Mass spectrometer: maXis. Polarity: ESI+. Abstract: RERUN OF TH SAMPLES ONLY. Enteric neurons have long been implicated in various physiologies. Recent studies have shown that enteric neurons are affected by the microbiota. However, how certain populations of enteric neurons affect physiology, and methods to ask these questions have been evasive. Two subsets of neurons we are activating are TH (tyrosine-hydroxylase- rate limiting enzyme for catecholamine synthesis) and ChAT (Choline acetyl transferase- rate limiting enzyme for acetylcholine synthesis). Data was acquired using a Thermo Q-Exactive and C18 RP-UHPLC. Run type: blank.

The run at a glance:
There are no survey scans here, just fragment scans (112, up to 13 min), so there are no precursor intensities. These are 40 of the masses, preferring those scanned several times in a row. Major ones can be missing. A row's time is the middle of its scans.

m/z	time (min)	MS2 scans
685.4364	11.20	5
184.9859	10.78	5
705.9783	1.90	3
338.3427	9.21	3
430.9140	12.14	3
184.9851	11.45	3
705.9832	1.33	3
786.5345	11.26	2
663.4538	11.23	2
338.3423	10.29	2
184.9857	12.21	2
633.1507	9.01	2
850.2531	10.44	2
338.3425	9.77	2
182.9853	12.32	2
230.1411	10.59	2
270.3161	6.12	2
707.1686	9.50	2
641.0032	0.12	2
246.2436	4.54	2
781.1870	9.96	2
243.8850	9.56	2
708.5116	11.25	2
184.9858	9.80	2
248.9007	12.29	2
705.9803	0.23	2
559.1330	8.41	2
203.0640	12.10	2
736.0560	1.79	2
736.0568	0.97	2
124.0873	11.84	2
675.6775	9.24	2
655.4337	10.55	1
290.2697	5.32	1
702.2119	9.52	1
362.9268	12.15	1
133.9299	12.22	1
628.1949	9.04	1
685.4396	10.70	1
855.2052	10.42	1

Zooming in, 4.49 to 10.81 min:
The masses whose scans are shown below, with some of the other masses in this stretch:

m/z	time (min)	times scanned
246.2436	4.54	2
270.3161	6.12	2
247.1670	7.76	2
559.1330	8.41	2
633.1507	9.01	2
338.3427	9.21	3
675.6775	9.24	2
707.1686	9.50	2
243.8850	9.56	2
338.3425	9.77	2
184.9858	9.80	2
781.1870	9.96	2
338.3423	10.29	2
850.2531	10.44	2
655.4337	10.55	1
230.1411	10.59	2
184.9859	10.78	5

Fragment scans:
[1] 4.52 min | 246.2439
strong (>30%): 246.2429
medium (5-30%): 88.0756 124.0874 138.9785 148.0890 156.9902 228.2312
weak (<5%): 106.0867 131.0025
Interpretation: Ion formula probably C14H32NO2+. A better scan would help confirm this. Confidence 0.76.
Chance of each structure: 2-[decyl(2-hydroxyethyl)amino]ethanol, CCCCCCCCCCN(CCO)CCO as [M+H]+, p=32% | Myristic acid, CCCCCCCCCCCCCC(=O)O as [M+NH4]+, p=5% | something else, p=63%
Annotated peaks: 88.0756 C4H10NO+ | 106.0867 C4H12NO2+ | 228.2312 C14H30NO+ (H2O lost) | 246.2429 precursor

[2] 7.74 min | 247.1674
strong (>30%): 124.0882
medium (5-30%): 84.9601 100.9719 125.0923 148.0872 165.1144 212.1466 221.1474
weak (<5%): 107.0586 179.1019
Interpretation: Ion formula probably C12H19N6+. Confidence 0.74.
Annotated peaks: 107.0586 C6H7N2+ | 124.0882 C6H10N3+ | 148.0872 C8H10N3+ (C4H9N3 lost) | 165.1144 C8H13N4+ (C4H6N2 lost) | 179.1019 C7H11N6+ (C5H8 lost) | 221.1474 C10H17N6+ (C2H2 lost)

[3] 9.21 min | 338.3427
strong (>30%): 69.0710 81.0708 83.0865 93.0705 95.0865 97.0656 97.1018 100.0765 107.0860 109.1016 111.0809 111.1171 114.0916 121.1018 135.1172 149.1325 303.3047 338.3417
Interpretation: Tentatively the lipid FA 22:1 amide (C22H43NO, [M+H]+). Confidence 0.50.
Annotated peaks: 69.0710 C5H9+ | 81.0708 C6H9+ | 83.0865 C6H11+ | 93.0705 C7H9+ | 95.0865 C7H11+ | 97.0656 C6H9O+ | 97.1018 C7H13+ | 100.0765 C5H10NO+ | 107.0860 C8H11+ | 109.1016 C8H13+ | 111.0809 C7H11O+ | 111.1171 C8H15+ | 114.0916 C6H12NO+ | 121.1018 C9H13+ | 135.1172 C10H15+ | 149.1325 C11H17+ | 303.3047 C22H39+ (H2O + NH3 lost) | 338.3417 precursor

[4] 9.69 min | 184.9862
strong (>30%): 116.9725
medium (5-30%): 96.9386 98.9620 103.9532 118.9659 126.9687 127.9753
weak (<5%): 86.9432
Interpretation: Likely inorganic or metal-containing ion. Confidence 0.80.

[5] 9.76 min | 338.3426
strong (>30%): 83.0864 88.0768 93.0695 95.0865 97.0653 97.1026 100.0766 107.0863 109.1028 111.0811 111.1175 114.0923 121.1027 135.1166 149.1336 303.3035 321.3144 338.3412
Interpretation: Likely formula C22H43NO ([M+H]+, ion C22H44NO+). Confidence 0.95. Class: Fatty Acyls.
Annotated peaks: 83.0864 C6H11+ | 88.0768 C4H10NO+ | 93.0695 C7H9+ | 95.0865 C7H11+ | 97.0653 C6H9O+ | 97.1026 C7H13+ | 100.0766 C5H10NO+ | 107.0863 C8H11+ | 111.0811 C7H11O+ | 111.1175 C8H15+ | 114.0923 C6H12NO+ | 135.1166 C10H15+ | 149.1336 C11H17+ | 303.3035 C22H39+ (H2O + NH3 lost) | 321.3144 C22H41O+ (NH3 lost) | 338.3412 precursor

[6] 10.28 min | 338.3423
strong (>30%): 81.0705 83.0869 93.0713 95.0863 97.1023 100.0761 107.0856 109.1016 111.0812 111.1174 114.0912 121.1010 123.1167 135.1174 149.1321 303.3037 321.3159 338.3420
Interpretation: Likely formula C22H43NO ([M+H]+, ion C22H44NO+). Confidence 0.96. Class: Fatty Acyls.
Annotated peaks: 81.0705 C6H9+ | 83.0869 C6H11+ | 93.0713 C7H9+ | 95.0863 C7H11+ | 97.1023 C7H13+ | 100.0761 C5H10NO+ | 107.0856 C8H11+ | 109.1016 C8H13+ | 111.0812 C7H11O+ | 111.1174 C8H15+ | 114.0912 C6H12NO+ | 121.1010 C9H13+ | 123.1167 C9H15+ | 135.1174 C10H15+ | 149.1321 C11H17+ | 303.3037 C22H39+ (H2O + NH3 lost) | 321.3159 C22H41O+ (NH3 lost) | 338.3420 precursor

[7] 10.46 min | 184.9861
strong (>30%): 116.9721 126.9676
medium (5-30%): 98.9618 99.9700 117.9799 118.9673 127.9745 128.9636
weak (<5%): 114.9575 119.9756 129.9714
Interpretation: Likely inorganic or metal-containing ion. Confidence 0.80.

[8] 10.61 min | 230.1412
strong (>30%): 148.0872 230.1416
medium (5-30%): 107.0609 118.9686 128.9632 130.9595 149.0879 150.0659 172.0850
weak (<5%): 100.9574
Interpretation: Ion formula probably C12H16N5+. Confidence 0.59.
Annotated peaks: 107.0609 C6H7N2+ | 148.0872 C8H10N3+ (C4H6N2 lost) | 172.0850 C10H10N3+ (C2H6N2 lost) | 230.1416 precursor

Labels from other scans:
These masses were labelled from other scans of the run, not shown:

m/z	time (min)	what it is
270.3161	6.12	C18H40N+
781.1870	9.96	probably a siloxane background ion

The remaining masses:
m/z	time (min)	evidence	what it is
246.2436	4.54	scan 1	tentatively C14H32NO2+
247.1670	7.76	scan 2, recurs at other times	tentatively C12H19N6+ (perhaps background, or a peak's tail)
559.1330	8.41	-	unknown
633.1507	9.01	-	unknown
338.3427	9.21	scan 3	tentatively FA 22:1 amide, C22H43NO [M+H]+, usually a lab contaminant
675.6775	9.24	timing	probably [2M+H]+ of the molecule that gives 338.3427 (tentatively FA 22:1 amide), usually a lab contaminant
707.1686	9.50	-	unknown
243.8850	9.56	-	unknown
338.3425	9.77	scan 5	probably C22H43NO [M+H]+
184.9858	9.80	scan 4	probably an inorganic or metal-containing ion
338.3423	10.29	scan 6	probably C22H43NO [M+H]+
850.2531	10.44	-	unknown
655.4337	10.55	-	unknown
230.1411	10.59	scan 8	tentatively C12H16N5+
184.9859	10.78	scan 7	probably an inorganic or metal-containing ion

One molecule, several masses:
- At 9.21 min, 2 masses probably come from one molecule, tentatively FA 22:1 amide (C22H43NO), usually a lab contaminant: 338.3427 [M+H]+ and 675.6775 [2M+H]+.